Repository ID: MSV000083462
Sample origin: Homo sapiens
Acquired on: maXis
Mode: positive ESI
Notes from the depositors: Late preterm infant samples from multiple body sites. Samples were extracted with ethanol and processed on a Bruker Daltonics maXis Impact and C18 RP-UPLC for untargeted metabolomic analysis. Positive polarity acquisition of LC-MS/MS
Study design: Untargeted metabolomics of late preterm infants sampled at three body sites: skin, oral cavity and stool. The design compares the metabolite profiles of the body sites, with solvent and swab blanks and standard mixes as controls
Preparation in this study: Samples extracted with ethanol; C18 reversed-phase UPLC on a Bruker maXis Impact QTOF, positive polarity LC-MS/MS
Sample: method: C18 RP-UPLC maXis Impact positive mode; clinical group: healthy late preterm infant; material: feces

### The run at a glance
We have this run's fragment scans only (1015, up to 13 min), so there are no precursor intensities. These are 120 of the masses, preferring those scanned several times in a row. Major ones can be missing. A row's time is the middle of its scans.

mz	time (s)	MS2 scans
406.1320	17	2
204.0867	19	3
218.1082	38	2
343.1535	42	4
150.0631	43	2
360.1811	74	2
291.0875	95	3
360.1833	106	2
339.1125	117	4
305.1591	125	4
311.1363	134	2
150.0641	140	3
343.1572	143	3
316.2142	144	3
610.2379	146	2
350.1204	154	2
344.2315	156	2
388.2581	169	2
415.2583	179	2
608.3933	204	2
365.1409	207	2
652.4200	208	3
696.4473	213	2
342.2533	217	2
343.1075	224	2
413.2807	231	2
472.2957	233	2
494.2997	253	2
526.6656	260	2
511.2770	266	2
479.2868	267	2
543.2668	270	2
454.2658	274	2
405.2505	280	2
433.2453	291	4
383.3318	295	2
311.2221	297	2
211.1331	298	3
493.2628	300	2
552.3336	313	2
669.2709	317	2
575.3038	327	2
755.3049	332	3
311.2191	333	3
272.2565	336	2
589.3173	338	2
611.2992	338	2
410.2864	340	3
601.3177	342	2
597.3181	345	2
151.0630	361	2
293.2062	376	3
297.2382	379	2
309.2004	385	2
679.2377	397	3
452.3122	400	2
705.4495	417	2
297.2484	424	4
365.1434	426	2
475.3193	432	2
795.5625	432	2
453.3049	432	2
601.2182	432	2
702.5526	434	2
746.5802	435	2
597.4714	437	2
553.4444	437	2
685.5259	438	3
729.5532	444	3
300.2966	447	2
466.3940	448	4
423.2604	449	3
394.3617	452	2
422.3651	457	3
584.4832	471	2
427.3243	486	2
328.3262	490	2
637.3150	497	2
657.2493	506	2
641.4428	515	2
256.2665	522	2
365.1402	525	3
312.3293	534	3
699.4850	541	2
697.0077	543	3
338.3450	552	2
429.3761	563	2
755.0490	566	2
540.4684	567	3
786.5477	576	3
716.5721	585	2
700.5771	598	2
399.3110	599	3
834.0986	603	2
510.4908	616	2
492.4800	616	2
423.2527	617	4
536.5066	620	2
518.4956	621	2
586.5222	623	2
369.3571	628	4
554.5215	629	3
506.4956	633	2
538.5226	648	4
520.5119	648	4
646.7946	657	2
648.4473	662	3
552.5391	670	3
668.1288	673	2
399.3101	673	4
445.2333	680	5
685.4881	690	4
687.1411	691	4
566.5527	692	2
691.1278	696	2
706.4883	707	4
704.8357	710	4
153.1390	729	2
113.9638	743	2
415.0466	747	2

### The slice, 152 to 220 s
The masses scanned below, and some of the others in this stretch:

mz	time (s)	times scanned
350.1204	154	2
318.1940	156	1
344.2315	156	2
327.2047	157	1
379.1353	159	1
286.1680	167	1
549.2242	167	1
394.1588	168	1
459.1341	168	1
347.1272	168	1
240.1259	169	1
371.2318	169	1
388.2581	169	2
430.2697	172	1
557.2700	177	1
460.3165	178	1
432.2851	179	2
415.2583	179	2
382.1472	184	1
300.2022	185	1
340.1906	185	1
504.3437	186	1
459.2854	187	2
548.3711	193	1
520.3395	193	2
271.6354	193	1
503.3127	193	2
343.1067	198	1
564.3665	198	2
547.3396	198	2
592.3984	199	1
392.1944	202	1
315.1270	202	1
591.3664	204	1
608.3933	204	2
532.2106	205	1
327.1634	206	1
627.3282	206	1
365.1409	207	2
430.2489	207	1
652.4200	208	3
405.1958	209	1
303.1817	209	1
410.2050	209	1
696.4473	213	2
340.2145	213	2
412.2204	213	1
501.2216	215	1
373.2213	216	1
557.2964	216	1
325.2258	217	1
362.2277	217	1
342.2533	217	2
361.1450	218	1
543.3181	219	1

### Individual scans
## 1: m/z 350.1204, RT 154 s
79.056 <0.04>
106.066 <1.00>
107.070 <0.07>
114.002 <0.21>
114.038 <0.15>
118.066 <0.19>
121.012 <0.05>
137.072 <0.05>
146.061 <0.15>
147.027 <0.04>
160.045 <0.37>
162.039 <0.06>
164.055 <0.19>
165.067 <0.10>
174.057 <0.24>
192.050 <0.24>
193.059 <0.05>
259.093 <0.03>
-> Likely Ampicillin, CC1(C)SC2C(NC(=O)C(N)c3ccccc3)C(=O)N2C1C(=O)O or a close isomer (C16H19N3O4S, [M+H]+). A better scan would help confirm this. (p = 0.86).
Assigned peaks: 79.056 = C6H7+ | 106.066 = C7H8N+ | 114.002 = C4H4NOS+ | 114.038 = C5H8NS+ | 118.066 = C8H8N+ | 121.012 = C7H5S+ | 137.072 = C7H9N2O+ | 146.061 = C9H8NO+ | 147.027 = C9H7S+ | 160.045 = C6H10NO2S+ | 162.039 = C9H8NS+ | 164.055 = C9H10NS+ | 165.067 = C8H9N2O2+ | 174.057 = C10H8NO2+ | 192.050 = C10H10NOS+

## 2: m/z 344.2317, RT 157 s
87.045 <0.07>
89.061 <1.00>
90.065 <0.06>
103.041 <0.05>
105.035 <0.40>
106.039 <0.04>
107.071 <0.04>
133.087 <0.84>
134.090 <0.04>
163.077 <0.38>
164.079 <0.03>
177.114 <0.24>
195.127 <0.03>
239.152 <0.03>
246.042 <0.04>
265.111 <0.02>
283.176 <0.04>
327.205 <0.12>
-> Likely heptaethylene glycol, OCCOCCOCCOCCOCCOCCOCCO (C14H30O8, [M+NH4]+). A better scan would help confirm this. (p = 0.81).
Ranked candidates for C14H30O8 [M+NH4]+: heptaethylene glycol, OCCOCCOCCOCCOCCOCCOCCO: 81% | something else: 19%
Assigned peaks: 87.045 = C4H7O2+ | 89.061 = C4H9O2+ (piece *CCOCCO) | 103.041 = C4H7O3+ | 105.035 = C7H5O+ | 107.071 = C4H11O3+ (piece *OCCOCCO) | 133.087 = C6H13O3+ (piece *CCOCCOCCO) | 163.077 = C10H11O2+ | 177.114 = C8H17O4+ (piece *CCOCCOCCOCCO) | 283.176 = C12H27O7+ (piece *OCCOCCOCCOCCOCCOCCO) | 327.205 = C14H31O8+ (loss of NH3)

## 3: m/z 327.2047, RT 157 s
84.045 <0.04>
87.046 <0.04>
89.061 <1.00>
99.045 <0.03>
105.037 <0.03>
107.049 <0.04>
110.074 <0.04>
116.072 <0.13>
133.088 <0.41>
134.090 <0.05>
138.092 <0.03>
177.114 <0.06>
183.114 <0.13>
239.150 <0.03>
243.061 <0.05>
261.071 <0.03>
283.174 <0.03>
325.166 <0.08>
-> Elutes with scan 2, and together they fit one molecule, C14H30O8, as [M+NH4]+ there and [M+H]+ here. [M+H]+ of C14H30O8; best candidate, uncertain: heptaethylene glycol, OCCOCCOCCOCCOCCOCCOCCO. A better scan would help confirm this. (p = 0.59).
Ranked candidates for C14H30O8 [M+H]+: heptaethylene glycol, OCCOCCOCCOCCOCCOCCOCCO: 59% | something else: 41%
Assigned peaks: 89.061 = C4H9O2+ | 107.049 = C7H7O+ | 133.088 = C6H13O3+ | 177.114 = C8H17O4+

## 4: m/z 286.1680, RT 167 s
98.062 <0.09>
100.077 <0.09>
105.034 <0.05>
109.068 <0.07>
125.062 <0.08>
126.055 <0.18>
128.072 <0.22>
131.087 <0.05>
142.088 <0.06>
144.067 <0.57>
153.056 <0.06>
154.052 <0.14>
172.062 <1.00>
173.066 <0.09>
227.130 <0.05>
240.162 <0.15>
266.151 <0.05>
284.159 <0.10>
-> Ion formula probably C14H24NO5+. A better scan would help confirm this. (p = 0.65).
Assigned peaks: 98.062 = C5H8NO+ | 100.077 = C5H10NO+ | 105.034 = C7H5O+ | 126.055 = C6H8NO2+ | 128.072 = C6H10NO2+ | 131.087 = C10H11+ | 142.088 = C7H12NO2+ | 144.067 = C6H10NO3+ | 153.056 = C8H9O3+ | 154.052 = C7H8NO3+ | 172.062 = C7H10NO4+ | 227.130 = C12H19O4+ (loss of C2H5NO) | 240.162 = C13H22NO3+ (loss of CH2O2)

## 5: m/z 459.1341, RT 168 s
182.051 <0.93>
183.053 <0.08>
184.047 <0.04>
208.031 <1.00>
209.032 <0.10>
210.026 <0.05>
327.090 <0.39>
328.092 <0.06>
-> [M+H]+ of C16H22N6O8S; best candidate, uncertain: CSc1nc(NC(=O)NC(C(=O)O)C(C)O)c2ncn(C3OC(CO)C(O)C3O)c2n1. A better scan would help confirm this. (p = 0.58).
Ranked candidates for C16H22N6O8S [M+H]+: CSc1nc(NC(=O)NC(C(=O)O)C(C)O)c2ncn(C3OC(CO)C(O)C3O)c2n1: 58% | something else: 42%
Assigned peaks: 327.090 = C11H15N6O4S+

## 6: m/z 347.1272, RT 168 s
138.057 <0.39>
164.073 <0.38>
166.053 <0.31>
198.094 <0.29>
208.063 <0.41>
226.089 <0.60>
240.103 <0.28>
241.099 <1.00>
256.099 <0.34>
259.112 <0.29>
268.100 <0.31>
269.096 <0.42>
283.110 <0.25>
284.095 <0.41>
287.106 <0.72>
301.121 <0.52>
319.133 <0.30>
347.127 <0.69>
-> Likely formula C17H18N2O6 ([M+H]+, ion C17H19N2O6+). A better scan would help confirm this. (p = 0.71).
Assigned peaks: 138.057 = C7H8NO2+ | 164.073 = C9H10NO2+ | 198.094 = C13H12NO+ | 226.089 = C14H12NO2+ | 240.103 = C15H14NO2+ | 241.099 = C14H13N2O2+ | 256.099 = C15H14NO3+ (loss of C2H5NO3) | 259.112 = C14H15N2O3+ (loss of C3H4O3) | 268.100 = C16H14NO3+ (loss of CH5NO3) | 269.096 = C15H13N2O3+ (loss of C2H6O3) | 283.110 = C16H15N2O3+ (loss of CH2O2 + H2O) | 284.095 = C16H14NO4+ (loss of CH5NO2) | 287.106 = C15H15N2O4+ (loss of C2H4O2) | 301.121 = C16H17N2O4+ (loss of CH2O2) | 319.133 = C16H19N2O5+ (loss of CO) | 347.127 = precursor

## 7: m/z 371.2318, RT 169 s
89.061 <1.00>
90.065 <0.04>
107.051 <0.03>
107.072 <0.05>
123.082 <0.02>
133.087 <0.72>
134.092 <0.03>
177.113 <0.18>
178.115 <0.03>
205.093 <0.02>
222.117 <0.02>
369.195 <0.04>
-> C16H34O9, seen as [M+H]+; assigned to Octaethylene glycol, OCCOCCOCCOCCOCCOCCOCCOCCO. (p = 0.91).
Ranked candidates for C16H34O9 [M+H]+: Octaethylene glycol, OCCOCCOCCOCCOCCOCCOCCOCCO: 91% | something else: 9%
Assigned peaks: 89.061 = C4H9O2+ (piece *CCOCCO) | 107.072 = C4H11O3+ (piece *OCCOCCO) | 133.087 = C6H13O3+ (piece *CCOCCOCCO) | 177.113 = C8H17O4+ (piece *CCOCCOCCOCCO)

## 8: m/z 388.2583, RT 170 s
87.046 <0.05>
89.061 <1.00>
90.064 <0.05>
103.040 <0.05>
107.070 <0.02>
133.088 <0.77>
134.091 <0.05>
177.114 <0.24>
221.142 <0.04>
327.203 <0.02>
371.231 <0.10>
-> Elutes with scan 7, and the two masses fit one molecule, C16H34O9, as [M+H]+ there and [M+NH4]+ here. Likely Octaethylene glycol, OCCOCCOCCOCCOCCOCCOCCOCCO (C16H34O9, [M+NH4]+). A better scan would help confirm this. (p = 0.70).
Ranked candidates for C16H34O9 [M+NH4]+: Octaethylene glycol, OCCOCCOCCOCCOCCOCCOCCOCCO: 70% | something else: 30%
Assigned peaks: 87.046 = C4H7O2+ | 89.061 = C4H9O2+ (piece *CCOCCO) | 103.040 = C4H7O3+ | 133.088 = C6H13O3+ (piece *CCOCCOCCO) | 177.114 = C8H17O4+ (piece *CCOCCOCCOCCO) | 371.231 = C16H35O9+ (loss of NH3)

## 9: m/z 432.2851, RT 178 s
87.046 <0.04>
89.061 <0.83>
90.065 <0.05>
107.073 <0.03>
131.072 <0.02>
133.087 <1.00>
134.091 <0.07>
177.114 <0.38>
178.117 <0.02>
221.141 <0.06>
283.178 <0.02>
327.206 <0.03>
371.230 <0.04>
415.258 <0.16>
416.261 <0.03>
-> Likely Nonaethylene glycol, OCCOCCOCCOCCOCCOCCOCCOCCOCCO (C18H38O10, [M+NH4]+). (p = 0.88).
Ranked candidates for C18H38O10 [M+NH4]+: Nonaethylene glycol, OCCOCCOCCOCCOCCOCCOCCOCCOCCO: 88% | something else: 12%
Assigned peaks: 87.046 = C4H7O2+ | 89.061 = C4H9O2+ (piece *CCOCCO) | 133.087 = C6H13O3+ (piece *CCOCCOCCO) | 177.114 = C8H17O4+ (piece *CCOCCOCCOCCO) | 221.141 = C10H21O5+ (piece *CCOCCOCCOCCOCCO) | 415.258 = C18H39O10+ (loss of NH3)

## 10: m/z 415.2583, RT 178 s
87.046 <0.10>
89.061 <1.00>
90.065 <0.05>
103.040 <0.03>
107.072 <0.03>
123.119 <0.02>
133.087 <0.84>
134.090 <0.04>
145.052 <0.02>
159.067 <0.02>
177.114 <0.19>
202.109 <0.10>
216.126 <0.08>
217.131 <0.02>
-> Appears at about the same time as scan 9, and together they fit one molecule, C18H38O10, as [M+NH4]+ there and [M+H]+ here. C18H38O10, seen as [M+H]+; assigned to Nonaethylene glycol, OCCOCCOCCOCCOCCOCCOCCOCCOCCO. (p = 0.95).
Ranked candidates for C18H38O10 [M+H]+: Nonaethylene glycol, OCCOCCOCCOCCOCCOCCOCCOCCOCCO: 95% | something else: 5%
Assigned peaks: 87.046 = C4H7O2+ | 89.061 = C4H9O2+ (piece *CCOCCO) | 133.087 = C6H13O3+ (piece *CCOCCOCCO) | 177.114 = C8H17O4+ (piece *CCOCCOCCOCCO)

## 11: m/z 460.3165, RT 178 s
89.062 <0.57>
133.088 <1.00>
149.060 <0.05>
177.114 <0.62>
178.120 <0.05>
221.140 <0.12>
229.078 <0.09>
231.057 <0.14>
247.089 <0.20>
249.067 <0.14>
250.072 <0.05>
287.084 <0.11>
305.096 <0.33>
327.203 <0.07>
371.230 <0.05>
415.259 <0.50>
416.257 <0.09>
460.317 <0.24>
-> Ion formula probably C20H46NO10+. A better scan would help confirm this. (p = 0.64).
Ranked candidates for C20H42O10 [M+NH4]+: PEG-10EO, CCOCCOCCOCCOCCOCCOCCOCCOCCOCCO: 9% | CCC(O)COCCOCCOCCOCCOCCOCCOCCOCCO: 3% | something else: 88%
Assigned peaks: 89.062 = C4H9O2+ | 133.088 = C6H13O3+ | 149.060 = C9H9O2+ | 177.114 = C8H17O4+ | 221.140 = C10H21O5+ | 327.203 = C14H31O8+ | 371.230 = C16H35O9+ (loss of C4H11NO) | 415.259 = C18H39O10+ (loss of C2H7N) | 460.317 = precursor

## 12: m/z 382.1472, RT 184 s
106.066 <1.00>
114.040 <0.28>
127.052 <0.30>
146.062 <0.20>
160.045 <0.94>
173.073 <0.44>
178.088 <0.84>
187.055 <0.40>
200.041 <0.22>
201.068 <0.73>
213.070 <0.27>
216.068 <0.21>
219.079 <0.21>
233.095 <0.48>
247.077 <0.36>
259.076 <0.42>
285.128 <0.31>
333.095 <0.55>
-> Ion formula probably C17H24N3O5S+. A better scan would help confirm this. (p = 0.74).
Assigned peaks: 106.066 = C7H8N+ | 114.040 = C5H8NS+ | 127.052 = C5H7N2O2+ | 146.062 = C9H8NO+ | 160.045 = C6H10NO2S+ | 178.088 = C10H12NO2+ | 201.068 = C11H9N2O2+ | 213.070 = C9H13N2O2S+ | 333.095 = C16H17N2O4S+

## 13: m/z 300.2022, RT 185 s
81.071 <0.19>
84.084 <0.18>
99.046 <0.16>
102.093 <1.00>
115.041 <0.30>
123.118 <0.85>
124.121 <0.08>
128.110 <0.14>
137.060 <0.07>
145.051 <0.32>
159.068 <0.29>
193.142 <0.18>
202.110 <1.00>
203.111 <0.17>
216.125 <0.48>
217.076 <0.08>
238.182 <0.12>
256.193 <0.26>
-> Reads as magnesium adduct ion (MgC12H31NO4Na+). (p = 0.56)

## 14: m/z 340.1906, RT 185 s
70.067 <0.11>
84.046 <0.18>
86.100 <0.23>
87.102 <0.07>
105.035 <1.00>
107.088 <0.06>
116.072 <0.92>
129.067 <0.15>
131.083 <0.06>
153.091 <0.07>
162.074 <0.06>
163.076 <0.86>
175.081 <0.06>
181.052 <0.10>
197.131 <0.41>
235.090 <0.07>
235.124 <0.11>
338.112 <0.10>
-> Likely formula C16H25N3O5 ([M+H]+, ion C16H26N3O5+). (p = 0.74).
Ranked candidates for C16H25N3O5 [M+H]+: CCC(C)C(NC(=O)C1CCC(=O)N1)C(=O)N1CCCC1C(=O)O: 33% | CC(C)CC(NC(=O)C1CCC(=O)N1)C(=O)N1CCCC1C(=O)O: 9% | something else: 58%
Assigned peaks: 70.067 = C4H8N+ | 84.046 = C4H6NO+ | 105.035 = C7H5O+ | 116.072 = C5H10NO2+ | 129.067 = C5H9N2O2+ | 131.083 = C5H11N2O2+ | 163.076 = C10H11O2+ | 181.052 = C9H9O4+ | 197.131 = C10H17N2O2+

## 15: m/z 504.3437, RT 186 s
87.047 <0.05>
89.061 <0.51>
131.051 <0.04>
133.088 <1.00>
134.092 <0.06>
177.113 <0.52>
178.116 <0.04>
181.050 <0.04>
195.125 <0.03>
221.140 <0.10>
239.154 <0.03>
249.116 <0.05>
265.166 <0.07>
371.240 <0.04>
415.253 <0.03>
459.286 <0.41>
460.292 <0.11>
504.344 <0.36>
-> [M+NH4]+ of C22H46O11; best candidate, uncertain: CCOCCOCCOCCOCCOCCOCCOCCOCCOCCOCCO. A better scan would help confirm this. (p = 0.55).
Ranked candidates for C22H46O11 [M+NH4]+: CCOCCOCCOCCOCCOCCOCCOCCOCCOCCOCCO: 55% | OCCOCCOCCOCCOCCCCOCCOCCOCCOCCOCCO: 3% | something else: 42%
Assigned peaks: 89.061 = C4H9O2+ | 131.051 = C9H7O+ | 133.088 = C6H13O3+ | 177.113 = C8H17O4+ | 221.140 = C10H21O5+ | 265.166 = C12H25O6+ | 459.286 = C20H43O11+ (loss of C2H7N) | 504.344 = precursor

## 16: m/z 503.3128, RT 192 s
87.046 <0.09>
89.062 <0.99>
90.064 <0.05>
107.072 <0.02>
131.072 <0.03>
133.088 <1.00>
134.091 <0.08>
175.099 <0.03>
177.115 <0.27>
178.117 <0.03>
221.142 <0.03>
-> C22H46O12, seen as [M+H]+; assigned to undecaethylene glycol, OCCOCCOCCOCCOCCOCCOCCOCCOCCOCCOCCO. (p = 0.96).
Ranked candidates for C22H46O12 [M+H]+: undecaethylene glycol, OCCOCCOCCOCCOCCOCCOCCOCCOCCOCCOCCO: 96% | something else: 4%
Assigned peaks: 87.046 = C4H7O2+ | 89.062 = C4H9O2+ (piece *CCOCCO) | 133.088 = C6H13O3+ (piece *CCOCCOCCO) | 177.115 = C8H17O4+ (piece *CCOCCOCCOCCO)

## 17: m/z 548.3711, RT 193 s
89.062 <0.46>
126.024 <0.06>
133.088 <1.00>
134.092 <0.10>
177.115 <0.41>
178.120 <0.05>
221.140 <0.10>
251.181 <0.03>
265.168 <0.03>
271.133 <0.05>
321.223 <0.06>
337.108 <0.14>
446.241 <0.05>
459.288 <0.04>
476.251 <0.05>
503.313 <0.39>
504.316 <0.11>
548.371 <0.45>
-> Ion formula probably C24H54NO12+. A better scan would help confirm this. (p = 0.72).
Ranked candidates for C24H50O12 [M+NH4]+: CCOCCOCCOCCOCCOCCOCCOCCOCCOCCOCCOCCO (in silico): 10% | something else: 90%
Assigned peaks: 89.062 = C4H9O2+ | 133.088 = C6H13O3+ | 177.115 = C8H17O4+ | 221.140 = C10H21O5+ | 271.133 = C17H19O3+ | 503.313 = C22H47O12+ (loss of C2H7N) | 548.371 = precursor

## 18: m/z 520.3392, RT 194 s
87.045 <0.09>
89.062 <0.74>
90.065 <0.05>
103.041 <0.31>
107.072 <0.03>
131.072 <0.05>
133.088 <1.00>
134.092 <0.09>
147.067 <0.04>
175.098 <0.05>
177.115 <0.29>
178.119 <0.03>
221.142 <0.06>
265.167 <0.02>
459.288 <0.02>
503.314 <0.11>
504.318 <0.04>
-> Comes out with scan 16, and the two masses fit one molecule, C22H46O12, as [M+H]+ there and [M+NH4]+ here. Likely undecaethylene glycol, OCCOCCOCCOCCOCCOCCOCCOCCOCCOCCOCCO (C22H46O12, [M+NH4]+). (p = 0.84).
Ranked candidates for C22H46O12 [M+NH4]+: undecaethylene glycol, OCCOCCOCCOCCOCCOCCOCCOCCOCCOCCOCCO: 84% | something else: 16%
Assigned peaks: 87.045 = C4H7O2+ | 89.062 = C4H9O2+ (piece *CCOCCO) | 103.041 = C4H7O3+ | 131.072 = C6H11O3+ | 133.088 = C6H13O3+ (piece *CCOCCOCCO) | 175.098 = C8H15O4+ | 177.115 = C8H17O4+ (piece *CCOCCOCCOCCO) | 503.314 = C22H47O12+ (loss of NH3)

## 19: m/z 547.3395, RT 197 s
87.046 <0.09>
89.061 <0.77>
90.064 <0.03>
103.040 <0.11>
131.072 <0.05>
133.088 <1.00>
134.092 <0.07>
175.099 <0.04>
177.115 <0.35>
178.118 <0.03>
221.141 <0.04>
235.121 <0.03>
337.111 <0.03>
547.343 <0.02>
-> [M+H]+ of C24H50O13; best candidate, uncertain: dodecaethylene glycol, OCCOCCOCCOCCOCCOCCOCCOCCOCCOCCOCCOCCO. (p = 0.69).
Ranked candidates for C24H50O13 [M+H]+: dodecaethylene glycol, OCCOCCOCCOCCOCCOCCOCCOCCOCCOCCOCCOCCO: 69% | something else: 31%
Assigned peaks: 87.046 = C4H7O2+ | 89.061 = C4H9O2+ | 103.040 = C4H7O3+ | 131.072 = C6H11O3+ | 133.088 = C6H13O3+ | 177.115 = C8H17O4+

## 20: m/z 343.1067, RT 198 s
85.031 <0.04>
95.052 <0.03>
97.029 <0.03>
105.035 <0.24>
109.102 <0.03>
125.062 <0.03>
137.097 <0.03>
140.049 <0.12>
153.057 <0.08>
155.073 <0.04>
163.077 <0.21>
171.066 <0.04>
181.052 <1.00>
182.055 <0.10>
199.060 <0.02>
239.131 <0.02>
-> Tentatively COc1cc(C(=O)OCC2OC(O)C(O)C(O)C2O)cc(OC)c1O or a related isomer (C15H20O10, [M+H-H2O]+). (p = 0.51).
Ranked candidates for C15H20O10 [M+H-H2O]+: COc1cc(C(=O)OCC2OC(O)C(O)C(O)C2O)cc(OC)c1O: 30% | Benzoic acid + 1O, 2MeO, O-Hex, COc1cc(C(=O)OC2OC(CO)C(O)C(O)C2O)cc(OC)c1O: 8% | COc1cc(C(=O)OC2C(O)OC(CO)C(O)C2O)cc(OC)c1O: 5% | COc1cc(C(=O)OC2C(O)C(O)OC(CO)C2O)cc(OC)c1O (in silico): 4% | something else: 53%
Assigned peaks: 105.035 = C7H5O+ | 163.077 = C10H11O2+ | 171.066 = C8H11O4+ | 181.052 = C9H9O4+

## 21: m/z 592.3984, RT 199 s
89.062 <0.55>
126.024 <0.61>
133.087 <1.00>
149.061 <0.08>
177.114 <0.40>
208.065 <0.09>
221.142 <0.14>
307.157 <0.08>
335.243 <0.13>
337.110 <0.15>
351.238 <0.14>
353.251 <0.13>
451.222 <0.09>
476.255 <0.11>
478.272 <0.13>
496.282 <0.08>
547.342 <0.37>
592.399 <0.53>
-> Ion formula probably C26H58NO13+. A better scan would help confirm this. (p = 0.67).
Ranked candidates for C26H54O13 [M+NH4]+: CCOCCOCCOCCOCCOCCOCCOCCOCCOCCOCCOCCOCCO: 27% | OCCOCCOCCOCCOCCOCCCCOCCOCCOCCOCCOCCOCCO: 3% | something else: 70%
Assigned peaks: 89.062 = C4H9O2+ | 133.087 = C6H13O3+ | 149.061 = C9H9O2+ | 177.114 = C8H17O4+ | 307.157 = C17H23O5+ | 592.399 = precursor

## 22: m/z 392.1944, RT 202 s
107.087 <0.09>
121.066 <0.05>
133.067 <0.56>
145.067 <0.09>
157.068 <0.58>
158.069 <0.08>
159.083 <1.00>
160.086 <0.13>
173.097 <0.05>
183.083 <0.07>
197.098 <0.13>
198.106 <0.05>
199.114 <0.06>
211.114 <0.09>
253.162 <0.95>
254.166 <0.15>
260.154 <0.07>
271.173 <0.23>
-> Ion formula probably C21H30NO4S+. A better scan would help confirm this. (p = 0.85).
Assigned peaks: 107.087 = C8H11+ | 121.066 = C8H9O+ | 133.067 = C9H9O+ | 145.067 = C10H9O+ | 157.068 = C8H13OS+ | 173.097 = C12H13O+ | 199.114 = C14H15O+

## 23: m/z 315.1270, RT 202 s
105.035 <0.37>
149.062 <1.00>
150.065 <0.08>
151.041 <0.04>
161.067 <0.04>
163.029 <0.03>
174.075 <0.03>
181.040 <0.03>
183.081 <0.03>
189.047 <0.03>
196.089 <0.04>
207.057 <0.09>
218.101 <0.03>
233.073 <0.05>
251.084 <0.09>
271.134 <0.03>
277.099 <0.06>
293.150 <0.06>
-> Likely Diethylene glycol dibenzoate, O=C(OCCOCCOC(=O)c1ccccc1)c1ccccc1 or a close isomer (C18H18O5, [M+H]+). (p = 0.85).
Ranked candidates for C18H18O5 [M+H]+: Diethylene glycol dibenzoate, O=C(OCCOCCOC(=O)c1ccccc1)c1ccccc1: 46% | something else: 54%
Assigned peaks: 105.035 = C7H5O+ | 149.062 = C9H9O2+

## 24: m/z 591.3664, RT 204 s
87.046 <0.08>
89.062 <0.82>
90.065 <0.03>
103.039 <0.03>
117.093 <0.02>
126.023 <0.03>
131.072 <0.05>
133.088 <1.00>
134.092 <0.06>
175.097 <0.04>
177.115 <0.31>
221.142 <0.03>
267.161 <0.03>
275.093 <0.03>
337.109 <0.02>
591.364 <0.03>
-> C26H54O14, seen as [M+H]+; assigned to HO-PEG13-OH, OCCOCCOCCOCCOCCOCCOCCOCCOCCOCCOCCOCCOCCO. (p = 0.95). Likely class: Organooxygen compounds.
Ranked candidates for C26H54O14 [M+H]+: HO-PEG13-OH, OCCOCCOCCOCCOCCOCCOCCOCCOCCOCCOCCOCCOCCO: 95% | something else: 5%
Assigned peaks: 87.046 = C4H7O2+ | 89.062 = C4H9O2+ (piece *CCOCCO) | 131.072 = C6H11O3+ | 133.088 = C6H13O3+ (piece *CCOCCOCCO) | 177.115 = C8H17O4+ (piece *CCOCCOCCOCCO) | 591.364 = precursor

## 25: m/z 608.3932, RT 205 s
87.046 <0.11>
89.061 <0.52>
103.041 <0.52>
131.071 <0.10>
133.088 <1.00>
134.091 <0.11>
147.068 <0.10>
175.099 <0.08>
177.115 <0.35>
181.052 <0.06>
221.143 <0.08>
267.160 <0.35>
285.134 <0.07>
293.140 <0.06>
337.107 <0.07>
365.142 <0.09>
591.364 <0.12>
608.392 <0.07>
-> Comes out with scan 24, and the two masses fit one molecule, C26H54O14, as [M+H]+ there and [M+NH4]+ here. So this ion is probably C26H58NO14+.
Assigned peaks: 87.046 = C4H7O2+ | 89.061 = C4H9O2+ | 103.041 = C4H7O3+ | 131.071 = C6H11O3+ | 133.088 = C6H13O3+ | 147.068 = C6H11O4+ | 175.099 = C8H15O4+ | 181.052 = C9H9O4+ | 267.160 = C15H23O4+ | 285.134 = C14H21O6+ | 293.140 = C16H21O5+ | 591.364 = C26H55O14+ (loss of NH3) | 608.392 = precursor

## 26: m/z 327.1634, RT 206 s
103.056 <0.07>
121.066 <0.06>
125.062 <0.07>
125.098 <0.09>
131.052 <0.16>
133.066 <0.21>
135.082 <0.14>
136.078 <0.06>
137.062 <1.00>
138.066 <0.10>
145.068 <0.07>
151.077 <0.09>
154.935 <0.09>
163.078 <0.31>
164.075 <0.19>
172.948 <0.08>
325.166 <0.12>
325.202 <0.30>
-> Ion formula probably C20H23O4+. A better scan would help confirm this. (p = 0.68).
Ranked candidates: Secoisolariciresinol, COc1cc(CC(CO)C(CO)Cc2ccc(O)c(OC)c2)ccc1O as [M+H-2H2O]+: 16% | CC=Cc1cc(OC)c2c(c1)C(C)C(c1ccc(O)c(OC)c1)O2 as [M+H]+: 3% | something else: 81%
Assigned peaks: 103.056 = C8H7+ | 121.066 = C8H9O+ | 125.062 = C7H9O2+ | 125.098 = C8H13O+ | 131.052 = C9H7O+ | 133.066 = C9H9O+ | 135.082 = C9H11O+ | 137.062 = C8H9O2+ | 151.077 = C9H11O2+

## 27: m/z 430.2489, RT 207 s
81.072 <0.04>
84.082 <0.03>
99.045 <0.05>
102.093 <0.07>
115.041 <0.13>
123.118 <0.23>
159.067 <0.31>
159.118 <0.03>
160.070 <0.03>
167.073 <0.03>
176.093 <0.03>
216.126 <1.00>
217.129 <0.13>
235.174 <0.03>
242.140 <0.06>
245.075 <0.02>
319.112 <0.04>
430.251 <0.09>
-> Likely COC(=O)CCC(=O)OCCN1C(C)(C)CC(OC(=O)CCC(=O)OC)CC1(C)C (C21H35NO8, [M+H]+). (p = 0.77).
Ranked candidates for C21H35NO8 [M+H]+: COC(=O)CCC(=O)OCCN1C(C)(C)CC(OC(=O)CCC(=O)OC)CC1(C)C: 77% | something else: 23%
Assigned peaks: 99.045 = C5H7O2+ | 102.093 = C5H12NO+ | 115.041 = C5H7O3+ (piece *C(=O)CCC(=O)OC) | 123.118 = C9H15+ | 159.067 = C7H11O4+ (piece *CCOC(=O)CCC(=O)OC) | 216.126 = C10H18NO4+ | 242.140 = C12H20NO4+ | 430.251 = precursor

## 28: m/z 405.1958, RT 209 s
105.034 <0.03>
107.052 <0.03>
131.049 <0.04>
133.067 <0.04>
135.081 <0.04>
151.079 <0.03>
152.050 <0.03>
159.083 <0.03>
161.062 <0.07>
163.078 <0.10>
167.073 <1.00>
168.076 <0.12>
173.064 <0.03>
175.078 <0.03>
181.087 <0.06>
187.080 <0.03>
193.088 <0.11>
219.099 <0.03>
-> Likely formula C22H28O7 ([M+H]+, ion C22H29O7+). A better scan would help confirm this. (p = 0.72).
Assigned peaks: 135.081 = C9H11O+ | 161.062 = C10H9O2+ | 167.073 = C9H11O3+ | 181.087 = C10H13O3+ | 193.088 = C11H13O3+

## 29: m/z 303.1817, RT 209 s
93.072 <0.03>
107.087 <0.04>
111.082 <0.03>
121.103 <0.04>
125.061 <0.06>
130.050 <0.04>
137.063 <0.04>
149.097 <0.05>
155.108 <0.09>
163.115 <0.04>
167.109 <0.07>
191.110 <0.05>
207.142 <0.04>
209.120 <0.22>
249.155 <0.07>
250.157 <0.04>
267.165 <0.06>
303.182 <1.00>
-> Ion formula probably C15H27O6+. (p = 0.53).
Ranked candidates for C15H26O6 [M+H]+: CC(=O)CC1OCC(CC2OC2C(C)C(C)O)C(O)C1O: 19% | CC1(C)OC23C(O)C1C(O)C(O)C2(C)C(O)CCC3(C)O: 3% | something else: 78%
Assigned peaks: 93.072 = C7H9+ | 107.087 = C8H11+ | 111.082 = C7H11O+ | 121.103 = C9H13+ | 125.061 = C7H9O2+ | 149.097 = C10H13O+ | 155.108 = C9H15O2+ | 167.109 = C10H15O2+ | 191.110 = C12H15O2+ | 209.120 = C12H17O3+ | 303.182 = precursor

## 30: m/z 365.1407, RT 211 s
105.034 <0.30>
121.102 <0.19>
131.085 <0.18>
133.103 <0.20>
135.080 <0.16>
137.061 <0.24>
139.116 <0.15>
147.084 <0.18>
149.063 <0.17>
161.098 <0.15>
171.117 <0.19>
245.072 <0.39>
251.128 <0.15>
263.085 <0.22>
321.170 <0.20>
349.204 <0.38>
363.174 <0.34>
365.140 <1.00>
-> Ion formula probably C20H22NaO5+. A better scan would help confirm this. (p = 0.70).
Assigned peaks: 105.034 = C7H5O+ | 121.102 = C9H13+ | 133.103 = C10H13+ | 137.061 = C8H9O2+ | 161.098 = C11H13O+ | 365.140 = precursor

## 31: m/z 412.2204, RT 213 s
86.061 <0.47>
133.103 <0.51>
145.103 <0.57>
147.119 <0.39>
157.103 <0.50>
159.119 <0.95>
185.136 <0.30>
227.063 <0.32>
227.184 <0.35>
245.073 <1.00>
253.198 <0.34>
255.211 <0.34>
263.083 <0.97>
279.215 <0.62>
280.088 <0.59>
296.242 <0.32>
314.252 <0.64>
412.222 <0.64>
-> Ion formula probably C17H34NO10+. Another ion of the same compound would help confirm this. (p = 0.68).
Assigned peaks: 133.103 = C10H13+ | 145.103 = C11H13+ | 147.119 = C11H15+ | 157.103 = C12H13+ | 159.119 = C12H15+ | 279.215 = C14H31O5+ | 412.222 = precursor

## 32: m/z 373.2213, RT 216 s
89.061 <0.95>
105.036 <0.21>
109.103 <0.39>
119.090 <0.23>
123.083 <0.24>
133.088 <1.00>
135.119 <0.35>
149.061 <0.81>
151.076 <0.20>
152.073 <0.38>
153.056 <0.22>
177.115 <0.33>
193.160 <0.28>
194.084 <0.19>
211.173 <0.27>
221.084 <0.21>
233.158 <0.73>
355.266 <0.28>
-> Ion formula probably C19H33O7+. (p = 0.63).
Ranked candidates for C19H32O7 [M+H]+: CC(=O)C=CC1C(C)CC(OC2OC(CO)C(O)C(O)C2O)CC1(C)C: 21% | CC1=CC(=O)CC(C)(C)C1CCC(C)OC1OC(CO)C(O)C(O)C1O: 9% | Megastigm-5-en-4-one 9-glucoside, CC1=C(CCC(C)OC2OC(CO)C(O)C(O)C2O)C(C)(C)CCC1=O: 3% | something else: 67%
Assigned peaks: 89.061 = C4H9O2+ | 109.103 = C8H13+ | 133.088 = C6H13O3+ | 135.119 = C10H15+ | 149.061 = C9H9O2+ | 151.076 = C9H11O2+ | 153.056 = C8H9O3+ | 177.115 = C8H17O4+ | 193.160 = C13H21O+ | 211.173 = C13H23O2+

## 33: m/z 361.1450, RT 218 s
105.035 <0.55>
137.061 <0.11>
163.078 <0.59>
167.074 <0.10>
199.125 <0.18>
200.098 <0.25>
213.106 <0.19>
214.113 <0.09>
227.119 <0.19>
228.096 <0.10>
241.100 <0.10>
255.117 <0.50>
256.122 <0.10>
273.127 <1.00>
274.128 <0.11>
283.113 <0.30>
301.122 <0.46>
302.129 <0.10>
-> Ion formula probably C18H21N2O6+. A better scan would help confirm this. (p = 0.69).
Assigned peaks: 105.035 = C7H5O+ | 137.061 = C8H9O2+ | 163.078 = C10H11O2+ | 199.125 = C13H15N2+ | 213.106 = C13H13N2O+ | 227.119 = C14H15N2O+ | 241.100 = C14H13N2O2+ | 255.117 = C15H15N2O2+ | 273.127 = C15H17N2O3+ (loss of C3H4O3) | 301.122 = C16H17N2O4+ (loss of C2H4O2)

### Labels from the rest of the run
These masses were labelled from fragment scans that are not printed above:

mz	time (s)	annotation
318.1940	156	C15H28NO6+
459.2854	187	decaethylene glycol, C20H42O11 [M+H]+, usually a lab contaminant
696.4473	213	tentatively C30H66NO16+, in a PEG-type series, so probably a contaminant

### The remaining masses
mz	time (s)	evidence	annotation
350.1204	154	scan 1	likely Ampicillin or an isomer, C16H19N3O4S [M+H]+
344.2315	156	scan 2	likely heptaethylene glycol, C14H30O8 [M+NH4]+, usually a lab contaminant
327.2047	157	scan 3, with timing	probably [M+H]+ of the molecule that gives 344.2315 (likely heptaethylene glycol), usually a lab contaminant
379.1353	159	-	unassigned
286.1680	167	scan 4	tentatively C14H24NO5+
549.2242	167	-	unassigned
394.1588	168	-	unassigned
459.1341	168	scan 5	tentatively CSc1nc(NC(=O)NC(C(=O)O)C(C)O)c2ncn(C3OC(CO)C(O)C3O)c2n1, C16H22N6O8S [M+H]+
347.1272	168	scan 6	probably C17H18N2O6 [M+H]+
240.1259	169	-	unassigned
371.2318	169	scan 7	Octaethylene glycol, C16H34O9 [M+H]+, usually a lab contaminant
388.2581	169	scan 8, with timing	probably [M+NH4]+ of the molecule that gives 371.2318 (Octaethylene glycol), usually a lab contaminant
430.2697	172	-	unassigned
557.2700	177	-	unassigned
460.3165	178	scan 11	tentatively C20H46NO10+
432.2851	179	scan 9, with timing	probably [M+NH4]+ of the molecule that gives 415.2583 (Nonaethylene glycol), usually a lab contaminant
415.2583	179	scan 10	Nonaethylene glycol, C18H38O10 [M+H]+, usually a lab contaminant
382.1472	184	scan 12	tentatively C17H24N3O5S+
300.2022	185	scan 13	probably a magnesium adduct ion
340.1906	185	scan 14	probably C16H25N3O5 [M+H]+
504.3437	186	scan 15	tentatively CCOCCOCCOCCOCCOCCOCCOCCOCCOCCOCCO, C22H46O11 [M+NH4]+, usually a lab contaminant
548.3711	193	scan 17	tentatively C24H54NO12+
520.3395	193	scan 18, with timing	probably [M+NH4]+ of the molecule that gives 503.3127 (undecaethylene glycol), usually a lab contaminant
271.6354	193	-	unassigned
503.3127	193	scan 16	undecaethylene glycol, C22H46O12 [M+H]+, usually a lab contaminant
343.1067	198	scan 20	tentatively COc1cc(C(=O)OCC2OC(O)C(O)C(O)C2O)cc(OC)c1O or an isomer, C15H20O10 [M+H-H2O]+
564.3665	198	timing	probably [M+NH4]+ of the molecule that gives 547.3396 (tentatively dodecaethylene glycol), usually a lab contaminant
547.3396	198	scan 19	tentatively dodecaethylene glycol, C24H50O13 [M+H]+, usually a lab contaminant
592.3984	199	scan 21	tentatively C26H58NO13+
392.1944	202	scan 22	tentatively C21H30NO4S+
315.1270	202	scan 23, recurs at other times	likely Diethylene glycol dibenzoate or an isomer, C18H18O5 [M+H]+, usually a lab contaminant (perhaps background, or a peak's tail)
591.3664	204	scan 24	HO-PEG13-OH, C26H54O14 [M+H]+, usually a lab contaminant
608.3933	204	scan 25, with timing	probably [M+NH4]+ of the molecule that gives 591.3664 (HO-PEG13-OH), usually a lab contaminant
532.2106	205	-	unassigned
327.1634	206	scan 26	tentatively C20H23O4+
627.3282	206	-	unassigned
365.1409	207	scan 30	tentatively C20H22NaO5+
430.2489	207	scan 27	likely COC(=O)CCC(=O)OCCN1C(C)(C)CC(OC(=O)CCC(=O)OC)CC1(C)C, C21H35NO8 [M+H]+, usually a lab contaminant
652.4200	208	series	likely a PEG-type polymer or detergent, in a series with steps of C2H4O
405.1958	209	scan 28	probably C22H28O7 [M+H]+
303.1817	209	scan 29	tentatively C15H27O6+
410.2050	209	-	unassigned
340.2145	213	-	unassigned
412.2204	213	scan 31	tentatively C17H34NO10+
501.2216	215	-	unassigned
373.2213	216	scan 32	tentatively C19H33O7+
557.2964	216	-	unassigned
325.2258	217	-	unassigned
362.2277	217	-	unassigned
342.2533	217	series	likely a PEG-type polymer or detergent, in a series with steps of C2H4O
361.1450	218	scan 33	tentatively C18H21N2O6+
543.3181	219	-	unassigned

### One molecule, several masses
- At 156 s, 2 masses probably come from one molecule, likely heptaethylene glycol (C14H30O8), usually a lab contaminant: 344.2315 [M+NH4]+ and 327.2047 [M+H]+.
- At 169 s, 2 masses probably come from one molecule, Octaethylene glycol (C16H34O9), usually a lab contaminant: 371.2318 [M+H]+ and 388.2581 [M+NH4]+.
- At 179 s, 2 masses probably come from one molecule, Nonaethylene glycol (C18H38O10), usually a lab contaminant: 415.2583 [M+H]+ and 432.2851 [M+NH4]+.
- At 193 s, 2 masses probably come from one molecule, undecaethylene glycol (C22H46O12), usually a lab contaminant: 503.3127 [M+H]+ and 520.3395 [M+NH4]+.
- At 198 s, 2 masses probably come from one molecule, tentatively dodecaethylene glycol (C24H50O13), usually a lab contaminant: 547.3396 [M+H]+ and 564.3665 [M+NH4]+.
- At 204 s, 2 masses probably come from one molecule, HO-PEG13-OH (C26H54O14), usually a lab contaminant: 591.3664 [M+H]+ and 608.3933 [M+NH4]+.